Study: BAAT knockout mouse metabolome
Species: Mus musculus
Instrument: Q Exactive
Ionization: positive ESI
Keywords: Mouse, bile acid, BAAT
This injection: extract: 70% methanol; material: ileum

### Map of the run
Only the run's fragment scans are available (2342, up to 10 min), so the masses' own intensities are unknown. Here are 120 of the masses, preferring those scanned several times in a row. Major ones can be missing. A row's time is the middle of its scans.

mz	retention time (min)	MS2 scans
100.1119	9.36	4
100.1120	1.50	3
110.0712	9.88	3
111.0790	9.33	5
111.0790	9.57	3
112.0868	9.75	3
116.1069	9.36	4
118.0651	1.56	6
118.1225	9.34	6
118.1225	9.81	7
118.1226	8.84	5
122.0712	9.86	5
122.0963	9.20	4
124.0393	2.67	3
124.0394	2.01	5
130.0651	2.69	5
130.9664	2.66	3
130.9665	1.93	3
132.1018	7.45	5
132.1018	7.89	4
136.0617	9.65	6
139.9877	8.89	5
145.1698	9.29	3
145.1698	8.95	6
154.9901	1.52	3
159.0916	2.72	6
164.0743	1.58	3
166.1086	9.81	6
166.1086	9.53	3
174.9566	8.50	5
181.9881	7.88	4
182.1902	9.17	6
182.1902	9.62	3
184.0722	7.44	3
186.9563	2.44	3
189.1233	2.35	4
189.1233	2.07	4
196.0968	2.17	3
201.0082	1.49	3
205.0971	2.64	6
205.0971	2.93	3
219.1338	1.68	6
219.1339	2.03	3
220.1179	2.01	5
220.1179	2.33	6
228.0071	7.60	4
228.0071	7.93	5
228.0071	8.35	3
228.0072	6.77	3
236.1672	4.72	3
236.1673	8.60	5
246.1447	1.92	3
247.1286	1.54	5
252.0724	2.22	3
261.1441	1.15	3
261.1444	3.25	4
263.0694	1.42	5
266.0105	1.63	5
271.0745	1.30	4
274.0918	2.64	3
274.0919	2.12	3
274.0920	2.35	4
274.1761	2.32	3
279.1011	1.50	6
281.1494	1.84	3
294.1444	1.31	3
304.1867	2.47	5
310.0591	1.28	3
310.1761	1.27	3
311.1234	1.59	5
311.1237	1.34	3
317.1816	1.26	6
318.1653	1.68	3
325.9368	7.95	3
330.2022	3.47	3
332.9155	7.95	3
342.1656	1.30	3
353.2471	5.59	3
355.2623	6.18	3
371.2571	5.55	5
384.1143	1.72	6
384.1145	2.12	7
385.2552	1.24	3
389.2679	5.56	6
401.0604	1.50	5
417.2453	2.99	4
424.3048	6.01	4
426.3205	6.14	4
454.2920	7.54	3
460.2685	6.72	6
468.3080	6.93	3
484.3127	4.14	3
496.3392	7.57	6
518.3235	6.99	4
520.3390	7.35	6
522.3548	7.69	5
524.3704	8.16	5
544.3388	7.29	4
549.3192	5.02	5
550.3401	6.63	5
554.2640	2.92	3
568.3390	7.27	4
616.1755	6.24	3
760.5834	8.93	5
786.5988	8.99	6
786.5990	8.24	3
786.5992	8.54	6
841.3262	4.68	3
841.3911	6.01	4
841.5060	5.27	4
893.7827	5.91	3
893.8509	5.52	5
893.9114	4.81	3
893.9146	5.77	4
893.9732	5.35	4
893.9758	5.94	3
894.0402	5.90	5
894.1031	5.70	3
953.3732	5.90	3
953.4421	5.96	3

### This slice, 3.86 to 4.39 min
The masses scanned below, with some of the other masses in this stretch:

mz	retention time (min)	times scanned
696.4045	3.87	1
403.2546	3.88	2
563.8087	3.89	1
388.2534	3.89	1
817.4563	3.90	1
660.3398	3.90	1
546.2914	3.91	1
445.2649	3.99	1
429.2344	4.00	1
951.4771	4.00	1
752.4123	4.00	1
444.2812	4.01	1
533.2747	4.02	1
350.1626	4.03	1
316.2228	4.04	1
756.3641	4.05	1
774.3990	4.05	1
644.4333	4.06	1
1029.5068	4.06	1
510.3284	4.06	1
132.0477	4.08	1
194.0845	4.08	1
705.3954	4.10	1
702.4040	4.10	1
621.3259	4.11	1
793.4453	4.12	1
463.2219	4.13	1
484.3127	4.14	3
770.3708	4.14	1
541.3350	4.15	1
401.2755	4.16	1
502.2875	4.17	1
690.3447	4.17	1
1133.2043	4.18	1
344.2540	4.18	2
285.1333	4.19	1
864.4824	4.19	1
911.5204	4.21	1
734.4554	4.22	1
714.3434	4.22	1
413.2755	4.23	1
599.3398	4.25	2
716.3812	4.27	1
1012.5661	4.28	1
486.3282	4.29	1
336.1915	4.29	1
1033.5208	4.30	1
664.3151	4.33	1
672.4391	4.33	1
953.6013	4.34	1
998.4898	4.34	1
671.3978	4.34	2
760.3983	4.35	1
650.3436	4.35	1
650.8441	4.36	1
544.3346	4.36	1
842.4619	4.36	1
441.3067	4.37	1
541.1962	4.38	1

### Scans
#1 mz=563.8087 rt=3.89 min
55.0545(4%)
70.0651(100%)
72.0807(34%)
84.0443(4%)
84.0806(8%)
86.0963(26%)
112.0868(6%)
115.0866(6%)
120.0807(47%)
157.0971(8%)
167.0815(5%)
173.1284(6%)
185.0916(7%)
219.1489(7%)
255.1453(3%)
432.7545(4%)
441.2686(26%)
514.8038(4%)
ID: Fragments with one fitting formula: 173.1284 C8H17N2O2+, 157.0971 C7H13N2O2+, 120.0807 C8H10N+, 115.0866 C5H11N2O+, 112.0868 C5H10N3+, 86.0963 C5H12N+, 84.0806 C5H10N+, 72.0807 C4H10N+, 70.0651 C4H8N+. No formula scored well. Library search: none.

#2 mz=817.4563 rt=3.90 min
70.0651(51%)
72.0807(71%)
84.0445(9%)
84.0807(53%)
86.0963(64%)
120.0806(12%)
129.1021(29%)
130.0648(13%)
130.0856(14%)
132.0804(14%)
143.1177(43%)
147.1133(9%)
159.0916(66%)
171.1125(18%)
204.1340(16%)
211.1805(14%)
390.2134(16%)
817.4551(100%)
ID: Fragments with one fitting formula: 171.1125 C8H15N2O2+, 159.0916 C10H11N2+, 143.1177 C7H15N2O+, 132.0804 C9H10N+, 130.0648 C9H8N+, 129.1021 C6H13N2O+, 120.0806 C8H10N+, 86.0963 C5H12N+, 84.0807 C5H10N+, 84.0445 C4H6NO+, 72.0807 C4H10N+, 70.0651 C4H8N+. No formula scored well. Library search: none.

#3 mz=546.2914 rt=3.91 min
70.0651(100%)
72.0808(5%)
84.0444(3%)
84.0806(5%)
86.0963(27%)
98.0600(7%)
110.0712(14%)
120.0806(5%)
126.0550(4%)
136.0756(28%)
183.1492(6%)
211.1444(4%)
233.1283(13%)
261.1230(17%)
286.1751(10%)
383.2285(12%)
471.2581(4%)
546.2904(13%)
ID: Fragments with one fitting formula: 136.0756 C8H10NO+, 110.0712 C5H8N3+, 98.0600 C5H8NO+, 86.0963 C5H12N+, 70.0651 C4H8N+. Candidate ion formulas, none certain: C27H40N5O7+, score 0.17. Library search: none.

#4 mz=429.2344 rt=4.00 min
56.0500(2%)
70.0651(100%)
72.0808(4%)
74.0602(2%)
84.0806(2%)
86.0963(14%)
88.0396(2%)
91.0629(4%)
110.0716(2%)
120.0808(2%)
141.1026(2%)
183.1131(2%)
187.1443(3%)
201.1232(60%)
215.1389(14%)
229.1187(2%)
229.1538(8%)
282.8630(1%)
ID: Fragments with one fitting formula: 86.0963 C5H12N+, 70.0651 C4H8N+. No formula scored well. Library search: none.

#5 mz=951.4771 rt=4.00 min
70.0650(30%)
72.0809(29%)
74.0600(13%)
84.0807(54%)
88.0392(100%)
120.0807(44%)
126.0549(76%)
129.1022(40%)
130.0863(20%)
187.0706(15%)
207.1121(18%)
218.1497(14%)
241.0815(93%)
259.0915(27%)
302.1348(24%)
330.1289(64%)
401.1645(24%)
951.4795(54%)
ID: Fragments with one fitting formula: 130.0863 C6H12NO2+, 129.1022 C6H13N2O+, 126.0549 C6H8NO2+, 120.0807 C8H10N+, 88.0392 C3H6NO2+, 84.0807 C5H10N+, 74.0600 C3H8NO+, 72.0809 C4H10N+, 70.0650 C4H8N+. No formula scored well. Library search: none.

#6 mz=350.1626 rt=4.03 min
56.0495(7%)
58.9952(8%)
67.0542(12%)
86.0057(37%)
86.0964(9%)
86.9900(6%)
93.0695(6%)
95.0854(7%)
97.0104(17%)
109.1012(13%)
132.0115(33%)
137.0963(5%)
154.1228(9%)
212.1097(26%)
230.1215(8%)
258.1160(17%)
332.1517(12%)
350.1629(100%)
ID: Ion C15H28NO6S+, likely [M+H]+ of C15H27NO6S; structure open. Class: Carboxylic acids and derivatives.
Peak formulas, by exact mass: 350.1629 C15H28NO6S+ (precursor) | 332.1517 C15H26NO5S+ (loss of H2O) | 258.1160 C12H20NO3S+ (loss of C3H8O3) | 230.1215 C11H20NO2S+ | 212.1097 C11H18NOS+ | 154.1228 C9H16NO+ | 137.0963 C9H13O+ | 132.0115 C4H6NO2S+ | 109.1012 C8H13+ | 97.0104 C5H5S+ | 95.0854 C7H11+ | 93.0695 C7H9+ | 86.9900 C3H3OS+ | 86.0964 C5H12N+ | 86.0057 C3H4NS+ | 67.0542 C5H7+ | 58.9952 C2H3S+ | 56.0495 C3H6N+
Ranked candidates for C15H27NO6S [M+H]+: O=C(CCCCCCCC1NC(C(=O)O)CS1)OCC(O)CO (in silico): 22% | other: 78%

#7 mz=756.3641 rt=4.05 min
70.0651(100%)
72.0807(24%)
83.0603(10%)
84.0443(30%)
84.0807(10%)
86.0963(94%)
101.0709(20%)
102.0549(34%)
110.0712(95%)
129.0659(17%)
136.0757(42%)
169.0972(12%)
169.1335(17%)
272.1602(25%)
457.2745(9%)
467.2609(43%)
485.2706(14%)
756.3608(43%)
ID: Fragments with one fitting formula: 169.1335 C9H17N2O+, 169.0972 C8H13N2O2+, 136.0757 C8H10NO+, 129.0659 C5H9N2O2+, 110.0712 C5H8N3+, 102.0549 C4H8NO2+, 101.0709 C4H9N2O+, 86.0963 C5H12N+, 84.0807 C5H10N+, 84.0443 C4H6NO+, 83.0603 C4H7N2+, 72.0807 C4H10N+, 70.0651 C4H8N+. No formula scored well. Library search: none.

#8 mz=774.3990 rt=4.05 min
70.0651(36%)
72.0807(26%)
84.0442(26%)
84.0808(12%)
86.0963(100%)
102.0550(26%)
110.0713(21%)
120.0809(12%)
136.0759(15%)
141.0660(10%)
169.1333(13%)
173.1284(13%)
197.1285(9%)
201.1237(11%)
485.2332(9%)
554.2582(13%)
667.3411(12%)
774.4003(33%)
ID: Fragments with one fitting formula: 173.1284 C8H17N2O2+, 169.1333 C9H17N2O+, 141.0660 C6H9N2O2+, 136.0759 C8H10NO+, 120.0809 C8H10N+, 110.0713 C5H8N3+, 102.0550 C4H8NO2+, 86.0963 C5H12N+, 84.0808 C5H10N+, 84.0442 C4H6NO+, 72.0807 C4H10N+, 70.0651 C4H8N+. No formula scored well. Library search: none.

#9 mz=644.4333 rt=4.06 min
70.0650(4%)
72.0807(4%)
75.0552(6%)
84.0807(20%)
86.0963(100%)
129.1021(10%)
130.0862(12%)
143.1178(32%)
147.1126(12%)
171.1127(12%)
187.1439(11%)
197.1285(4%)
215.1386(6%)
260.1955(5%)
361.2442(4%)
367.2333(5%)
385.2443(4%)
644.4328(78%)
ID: Ion C30H58N7O8+, likely [M+H]+ of C30H57N7O8; structure open. Class: Carboxylic acids and derivatives.
Peak formulas, by exact mass: 644.4328 C30H58N7O8+ (precursor) | 385.2443 C18H33N4O5+ | 361.2442 C16H33N4O5+ | 215.1386 C10H19N2O3+ | 197.1285 C10H17N2O2+ | 187.1439 C9H19N2O2+ | 171.1127 C8H15N2O2+ | 147.1126 C6H15N2O2+ | 143.1178 C7H15N2O+ | 130.0862 C6H12NO2+ | 129.1021 C6H13N2O+ | 86.0963 C5H12N+ | 84.0807 C5H10N+ | 75.0552 C2H7N2O+

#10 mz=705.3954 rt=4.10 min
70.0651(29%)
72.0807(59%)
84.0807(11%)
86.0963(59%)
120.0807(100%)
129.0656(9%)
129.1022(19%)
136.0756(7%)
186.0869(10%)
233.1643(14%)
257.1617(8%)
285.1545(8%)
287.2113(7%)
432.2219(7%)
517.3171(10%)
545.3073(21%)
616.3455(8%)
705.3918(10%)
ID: Tentative composition C38H53N6O7+.
Peak formulas, by exact mass: 705.3918 C38H53N6O7+ (precursor) | 545.3073 C27H41N6O6+ | 432.2219 C21H30N5O5+ | 287.2113 C18H27N2O+ | 285.1545 C12H21N4O4+ | 233.1643 C14H21N2O+ | 186.0869 C7H12N3O3+ | 136.0756 C8H10NO+ | 129.1022 C6H13N2O+ | 129.0656 C5H9N2O2+ | 120.0807 C8H10N+ | 86.0963 C5H12N+ | 84.0807 C5H10N+ | 72.0807 C4H10N+ | 70.0651 C4H8N+

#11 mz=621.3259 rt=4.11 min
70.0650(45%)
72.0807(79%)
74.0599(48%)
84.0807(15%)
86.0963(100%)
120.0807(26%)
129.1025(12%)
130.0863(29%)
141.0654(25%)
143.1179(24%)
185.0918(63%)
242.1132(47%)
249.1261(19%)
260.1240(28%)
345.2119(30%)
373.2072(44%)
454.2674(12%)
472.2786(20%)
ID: Ion C26H49N6O9S+, likely [M+H]+ of C26H48N6O9S; structure open. Class: Carboxylic acids and derivatives.
Peak formulas, by exact mass: 472.2786 C18H42N5O7S+ | 373.2072 C16H29N4O6+ | 345.2119 C15H29N4O5+ | 260.1240 C10H18N3O5+ | 242.1132 C10H16N3O4+ | 185.0918 C8H13N2O3+ | 143.1179 C7H15N2O+ | 141.0654 C6H9N2O2+ | 130.0863 C6H12NO2+ | 129.1025 C6H13N2O+ | 120.0807 C8H10N+ | 86.0963 C5H12N+ | 84.0807 C5H10N+ | 74.0599 C3H8NO+ | 72.0807 C4H10N+ | 70.0650 C4H8N+

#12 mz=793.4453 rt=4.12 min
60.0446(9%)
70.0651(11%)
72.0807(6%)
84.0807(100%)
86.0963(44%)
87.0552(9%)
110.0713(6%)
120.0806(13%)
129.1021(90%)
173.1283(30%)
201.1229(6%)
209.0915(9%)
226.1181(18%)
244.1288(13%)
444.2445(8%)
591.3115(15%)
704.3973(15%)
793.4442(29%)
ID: Ion C37H61N8O11+, likely [M+H]+ of C37H60N8O11; structure open.
Peak formulas, by exact mass: 793.4442 C37H61N8O11+ (precursor) | 704.3973 C34H54N7O9+ (loss of C3H7NO2) | 591.3115 C28H43N6O8+ | 244.1288 C10H18N3O4+ | 226.1181 C10H16N3O3+ | 209.0915 C10H13N2O3+ | 201.1229 C9H17N2O3+ | 173.1283 C8H17N2O2+ | 129.1021 C6H13N2O+ | 120.0806 C8H10N+ | 110.0713 C5H8N3+ | 87.0552 C3H7N2O+ | 86.0963 C5H12N+ | 84.0807 C5H10N+ | 72.0807 C4H10N+ | 70.0651 C4H8N+ | 60.0446 C2H6NO+

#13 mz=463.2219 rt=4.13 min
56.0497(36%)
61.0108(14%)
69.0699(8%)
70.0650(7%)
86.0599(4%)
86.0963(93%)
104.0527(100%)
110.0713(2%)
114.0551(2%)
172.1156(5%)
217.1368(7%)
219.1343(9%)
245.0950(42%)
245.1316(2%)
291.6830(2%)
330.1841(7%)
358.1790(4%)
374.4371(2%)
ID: Ion C19H35N4O7S+, likely [M+H]+ of C19H34N4O7S; structure open.
Peak formulas, by exact mass: 358.1790 C16H28N3O4S+ | 330.1841 C15H28N3O3S+ | 219.1343 C9H19N2O4+ | 217.1368 C10H21N2OS+ | 172.1156 C9H18NS+ | 104.0527 C4H10NS+ | 86.0963 C5H12N+ | 70.0650 C4H8N+ | 69.0699 C5H9+ | 61.0108 C2H5S+ | 56.0497 C3H6N+
Ranked candidates for C19H34N4O7S [M+H]+: CCC(C)C(NC(=O)C(CCSC)NC(=O)C(C)NC(C)=O)C(=O)NC(CO)C(=O)O (in silico): 16% | other: 84%

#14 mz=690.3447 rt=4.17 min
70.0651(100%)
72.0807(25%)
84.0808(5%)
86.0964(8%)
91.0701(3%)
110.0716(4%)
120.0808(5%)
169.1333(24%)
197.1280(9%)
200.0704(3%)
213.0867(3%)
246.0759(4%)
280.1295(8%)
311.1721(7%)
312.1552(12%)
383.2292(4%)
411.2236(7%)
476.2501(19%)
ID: Ion C32H48N7O10+, likely [M+H]+ of C32H47N7O10; structure open. Class: Carboxylic acids and derivatives.
Peak formulas, by exact mass: 197.1280 C10H17N2O2+ | 169.1333 C9H17N2O+ | 120.0808 C8H10N+ | 110.0716 C5H8N3+ | 86.0964 C5H12N+ | 84.0808 C5H10N+ | 72.0807 C4H10N+ | 70.0651 C4H8N+
Ranked candidates for C32H47N7O10 [M+H]+: CC(C)C(N)C(=O)NC(CC(=O)O)C(=O)N1CCCC1C(=O)NC(C(=O)NC(CC(N)=O)C(=O)NC(Cc1ccccc1)C(=O)O)C(C)C (in silico): 21% | other: 79%

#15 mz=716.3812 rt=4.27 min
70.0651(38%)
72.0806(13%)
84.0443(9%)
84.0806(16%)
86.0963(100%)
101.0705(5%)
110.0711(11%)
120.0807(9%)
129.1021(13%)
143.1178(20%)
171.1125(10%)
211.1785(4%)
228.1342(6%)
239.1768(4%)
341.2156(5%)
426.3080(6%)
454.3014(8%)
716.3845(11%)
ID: Tentative composition C31H54N7O12+.
Peak formulas, by exact mass: 716.3845 C31H54N7O12+ (precursor) | 426.3080 C21H40N5O4+ | 341.2156 C15H33O8+ | 228.1342 C10H18N3O3+ | 171.1125 C8H15N2O2+ | 143.1178 C7H15N2O+ | 129.1021 C6H13N2O+ | 120.0807 C8H10N+ | 110.0711 C5H8N3+ | 101.0705 C4H9N2O+ | 86.0963 C5H12N+ | 84.0806 C5H10N+ | 84.0443 C4H6NO+ | 72.0806 C4H10N+ | 70.0651 C4H8N+

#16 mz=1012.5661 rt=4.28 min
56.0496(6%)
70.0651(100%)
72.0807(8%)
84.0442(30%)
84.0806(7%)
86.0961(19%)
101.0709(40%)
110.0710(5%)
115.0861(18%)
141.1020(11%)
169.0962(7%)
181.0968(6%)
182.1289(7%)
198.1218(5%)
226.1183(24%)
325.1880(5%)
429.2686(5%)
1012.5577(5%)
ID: Fragments with one fitting formula: 141.1020 C7H13N2O+, 115.0861 C5H11N2O+, 101.0709 C4H9N2O+, 86.0961 C5H12N+, 84.0806 C5H10N+, 84.0442 C4H6NO+, 72.0807 C4H10N+, 70.0651 C4H8N+, 56.0496 C3H6N+. No formula scored well. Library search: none.

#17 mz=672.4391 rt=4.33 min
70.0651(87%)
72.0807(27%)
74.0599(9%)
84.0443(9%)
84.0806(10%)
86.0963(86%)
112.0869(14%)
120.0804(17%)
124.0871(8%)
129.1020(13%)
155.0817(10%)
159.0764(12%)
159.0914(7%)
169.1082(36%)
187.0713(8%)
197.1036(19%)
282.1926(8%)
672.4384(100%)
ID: Ion C30H58N9O8+, likely [M+H]+ of C30H57N9O8; structure open. This scan alone may not settle the call.
Peak formulas, by exact mass: 672.4384 C30H58N9O8+ (precursor) | 282.1926 C13H24N5O2+ | 197.1036 C8H13N4O2+ | 187.0713 C7H11N2O4+ | 169.1082 C7H13N4O+ | 159.0914 C10H11N2+ | 159.0764 C6H11N2O3+ | 155.0817 C7H11N2O2+ | 129.1020 C6H13N2O+ | 124.0871 C6H10N3+ | 120.0804 C8H10N+ | 112.0869 C5H10N3+ | 86.0963 C5H12N+ | 84.0806 C5H10N+ | 84.0443 C4H6NO+ | 74.0599 C3H8NO+ | 72.0807 C4H10N+ | 70.0651 C4H8N+

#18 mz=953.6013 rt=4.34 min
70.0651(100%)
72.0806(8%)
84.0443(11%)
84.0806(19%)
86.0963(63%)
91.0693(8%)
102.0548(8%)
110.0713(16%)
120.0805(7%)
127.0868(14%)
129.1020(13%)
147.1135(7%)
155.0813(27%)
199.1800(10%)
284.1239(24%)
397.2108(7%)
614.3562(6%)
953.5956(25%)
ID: Ion C45H81N10O12+, likely [M+H]+ of C45H80N10O12; structure open.
Peak formulas, by exact mass: 953.5956 C45H81N10O12+ (precursor) | 397.2108 C23H29N2O4+ | 284.1239 C12H18N3O5+ | 199.1800 C11H23N2O+ | 155.0813 C7H11N2O2+ | 147.1135 C6H15N2O2+ | 129.1020 C6H13N2O+ | 127.0868 C6H11N2O+ | 120.0805 C8H10N+ | 110.0713 C5H8N3+ | 102.0548 C4H8NO2+ | 86.0963 C5H12N+ | 84.0806 C5H10N+ | 84.0443 C4H6NO+ | 72.0806 C4H10N+ | 70.0651 C4H8N+

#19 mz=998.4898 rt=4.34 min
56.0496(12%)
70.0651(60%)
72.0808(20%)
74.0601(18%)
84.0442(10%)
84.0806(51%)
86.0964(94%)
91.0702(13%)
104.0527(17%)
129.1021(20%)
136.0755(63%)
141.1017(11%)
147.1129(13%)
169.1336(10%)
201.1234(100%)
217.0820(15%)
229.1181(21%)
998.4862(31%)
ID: Ion C44H72N9O15S+, likely [M+H]+ of C44H71N9O15S; structure open.
Peak formulas, by exact mass: 998.4862 C44H72N9O15S+ (precursor) | 201.1234 C9H17N2O3+ | 169.1336 C9H17N2O+ | 147.1129 C6H15N2O2+ | 141.1017 C7H13N2O+ | 136.0755 C8H10NO+ | 129.1021 C6H13N2O+ | 104.0527 C4H10NS+ | 86.0964 C5H12N+ | 84.0806 C5H10N+ | 84.0442 C4H6NO+ | 74.0601 C3H8NO+ | 72.0808 C4H10N+ | 70.0651 C4H8N+ | 56.0496 C3H6N+
Ranked candidates for C44H71N9O15S [M+H]+: CSCCC(NC(=O)C(CC(C)C)NC(=O)C(Cc1ccc(O)cc1)NC(=O)C(CC(=O)O)NC(=O)C(NC(=O)C(CC(C)C)NC(=O)C(N)CC(=O)O)C(C)O)C(=O)NC(CCCCN)C(=O)O (in silico): 10% | other: 90%

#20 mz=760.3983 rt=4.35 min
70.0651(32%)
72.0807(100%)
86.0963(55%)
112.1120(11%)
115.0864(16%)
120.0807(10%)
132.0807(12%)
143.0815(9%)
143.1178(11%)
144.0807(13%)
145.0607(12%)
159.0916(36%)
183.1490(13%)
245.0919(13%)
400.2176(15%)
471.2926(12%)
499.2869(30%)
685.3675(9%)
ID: Ion C35H54N9O10+, likely [M+H]+ of C35H53N9O10; structure open.
Peak formulas, by exact mass: 685.3675 C33H49N8O8+ (loss of C2H5NO2) | 499.2869 C22H39N6O7+ | 245.0919 C13H13N2O3+ | 183.1490 C10H19N2O+ | 159.0916 C10H11N2+ | 145.0607 C5H9N2O3+ | 144.0807 C10H10N+ | 143.1178 C7H15N2O+ | 143.0815 C6H11N2O2+ | 132.0807 C9H10N+ | 120.0807 C8H10N+ | 115.0864 C5H11N2O+ | 112.1120 C7H14N+ | 86.0963 C5H12N+ | 72.0807 C4H10N+ | 70.0651 C4H8N+

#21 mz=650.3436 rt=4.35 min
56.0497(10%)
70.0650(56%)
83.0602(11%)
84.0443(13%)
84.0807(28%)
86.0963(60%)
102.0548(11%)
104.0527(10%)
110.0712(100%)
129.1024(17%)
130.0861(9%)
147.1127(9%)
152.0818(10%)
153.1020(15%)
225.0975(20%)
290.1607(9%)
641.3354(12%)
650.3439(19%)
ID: Fragments with one fitting formula: 153.1020 C8H13N2O+, 152.0818 C7H10N3O+, 147.1127 C6H15N2O2+, 130.0861 C6H12NO2+, 129.1024 C6H13N2O+, 110.0712 C5H8N3+, 102.0548 C4H8NO2+, 86.0963 C5H12N+, 84.0807 C5H10N+, 84.0443 C4H6NO+, 83.0602 C4H7N2+, 70.0650 C4H8N+, 56.0497 C3H6N+. No formula scored well. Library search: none.

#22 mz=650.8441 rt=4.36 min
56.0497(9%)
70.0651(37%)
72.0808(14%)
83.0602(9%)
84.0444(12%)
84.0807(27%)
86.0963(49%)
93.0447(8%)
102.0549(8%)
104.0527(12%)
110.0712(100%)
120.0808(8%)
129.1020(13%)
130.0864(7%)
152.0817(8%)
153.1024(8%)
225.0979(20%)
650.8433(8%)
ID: Fragments with one fitting formula: 153.1024 C8H13N2O+, 152.0817 C7H10N3O+, 130.0864 C6H12NO2+, 129.1020 C6H13N2O+, 120.0808 C8H10N+, 110.0712 C5H8N3+, 102.0549 C4H8NO2+, 93.0447 C5H5N2+, 86.0963 C5H12N+, 84.0807 C5H10N+, 84.0444 C4H6NO+, 83.0602 C4H7N2+, 72.0808 C4H10N+, 70.0651 C4H8N+, 56.0497 C3H6N+. No formula scored well. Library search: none.

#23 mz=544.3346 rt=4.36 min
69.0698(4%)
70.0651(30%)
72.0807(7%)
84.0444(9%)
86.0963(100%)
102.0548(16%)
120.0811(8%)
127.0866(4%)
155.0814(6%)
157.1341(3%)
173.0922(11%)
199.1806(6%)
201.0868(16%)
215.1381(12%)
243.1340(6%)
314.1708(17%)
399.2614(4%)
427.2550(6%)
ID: Ion C25H46N5O8+, likely [M+H]+ of C25H45N5O8; structure open.
Peak formulas, by exact mass: 427.2550 C20H35N4O6+ | 314.1708 C14H24N3O5+ | 243.1340 C11H19N2O4+ | 215.1381 C10H19N2O3+ | 201.0868 C8H13N2O4+ | 199.1806 C11H23N2O+ | 173.0922 C7H13N2O3+ | 155.0814 C7H11N2O2+ | 120.0811 C8H10N+ | 102.0548 C4H8NO2+ | 86.0963 C5H12N+ | 84.0444 C4H6NO+ | 72.0807 C4H10N+ | 70.0651 C4H8N+

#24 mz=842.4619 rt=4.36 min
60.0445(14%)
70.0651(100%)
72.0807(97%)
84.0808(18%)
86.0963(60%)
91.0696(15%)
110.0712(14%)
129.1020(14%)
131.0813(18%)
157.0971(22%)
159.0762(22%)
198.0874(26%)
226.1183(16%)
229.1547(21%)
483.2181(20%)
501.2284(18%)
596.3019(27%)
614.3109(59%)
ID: Tentative composition C37H64N9O13+.
Peak formulas, by exact mass: 614.3109 C21H44N9O12+ | 229.1547 C11H21N2O3+ | 226.1183 C10H16N3O3+ | 198.0874 C8H12N3O3+ | 159.0762 C6H11N2O3+ | 157.0971 C7H13N2O2+ | 131.0813 C5H11N2O2+ | 129.1020 C6H13N2O+ | 110.0712 C5H8N3+ | 86.0963 C5H12N+ | 84.0808 C5H10N+ | 72.0807 C4H10N+ | 70.0651 C4H8N+ | 60.0445 C2H6NO+

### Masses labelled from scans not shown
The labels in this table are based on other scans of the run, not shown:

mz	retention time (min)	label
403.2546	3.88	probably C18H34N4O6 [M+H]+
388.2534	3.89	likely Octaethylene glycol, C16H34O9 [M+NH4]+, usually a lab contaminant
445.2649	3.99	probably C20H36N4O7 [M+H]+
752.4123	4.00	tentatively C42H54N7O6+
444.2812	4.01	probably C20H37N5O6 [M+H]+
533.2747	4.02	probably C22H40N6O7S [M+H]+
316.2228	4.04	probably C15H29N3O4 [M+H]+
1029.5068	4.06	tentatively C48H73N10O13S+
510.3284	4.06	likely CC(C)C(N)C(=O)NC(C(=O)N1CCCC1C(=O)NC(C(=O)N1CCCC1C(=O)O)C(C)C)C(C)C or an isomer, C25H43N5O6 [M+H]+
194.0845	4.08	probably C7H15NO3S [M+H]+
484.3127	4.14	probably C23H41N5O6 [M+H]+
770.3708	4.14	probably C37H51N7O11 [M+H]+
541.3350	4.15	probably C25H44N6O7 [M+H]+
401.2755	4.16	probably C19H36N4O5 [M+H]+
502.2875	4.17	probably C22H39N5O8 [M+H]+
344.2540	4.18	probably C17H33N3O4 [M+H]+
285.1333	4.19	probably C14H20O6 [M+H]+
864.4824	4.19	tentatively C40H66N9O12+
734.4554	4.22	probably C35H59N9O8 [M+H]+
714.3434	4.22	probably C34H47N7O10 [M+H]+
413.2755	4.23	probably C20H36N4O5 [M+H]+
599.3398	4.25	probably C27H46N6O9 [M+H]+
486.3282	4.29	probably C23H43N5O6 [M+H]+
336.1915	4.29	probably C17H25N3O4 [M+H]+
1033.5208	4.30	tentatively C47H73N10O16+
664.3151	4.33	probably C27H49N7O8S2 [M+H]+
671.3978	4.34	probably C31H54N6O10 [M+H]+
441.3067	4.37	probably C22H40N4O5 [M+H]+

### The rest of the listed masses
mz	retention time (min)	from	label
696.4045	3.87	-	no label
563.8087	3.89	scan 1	no label
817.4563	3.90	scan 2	no label
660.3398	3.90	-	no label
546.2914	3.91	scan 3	no label
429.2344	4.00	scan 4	no label
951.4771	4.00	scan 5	no label
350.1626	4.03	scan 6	probably C15H27NO6S [M+H]+
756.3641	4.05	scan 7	no label
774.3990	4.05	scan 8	no label
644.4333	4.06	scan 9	probably C30H57N7O8 [M+H]+
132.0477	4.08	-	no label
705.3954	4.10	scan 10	tentatively C38H53N6O7+
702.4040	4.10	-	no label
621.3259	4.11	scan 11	probably C26H48N6O9S [M+H]+
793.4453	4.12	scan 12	probably C37H60N8O11 [M+H]+
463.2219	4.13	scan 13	probably C19H34N4O7S [M+H]+
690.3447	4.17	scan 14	probably C32H47N7O10 [M+H]+
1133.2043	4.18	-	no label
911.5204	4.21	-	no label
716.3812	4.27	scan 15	tentatively C31H54N7O12+
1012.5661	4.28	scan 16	no label
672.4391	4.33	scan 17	probably C30H57N9O8 [M+H]+
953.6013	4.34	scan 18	probably C45H80N10O12 [M+H]+
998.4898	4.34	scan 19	probably C44H71N9O15S [M+H]+
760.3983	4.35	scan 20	probably C35H53N9O10 [M+H]+
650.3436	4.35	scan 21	no label
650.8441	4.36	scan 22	no label
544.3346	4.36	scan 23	probably C25H45N5O8 [M+H]+
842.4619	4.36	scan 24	tentatively C37H64N9O13+
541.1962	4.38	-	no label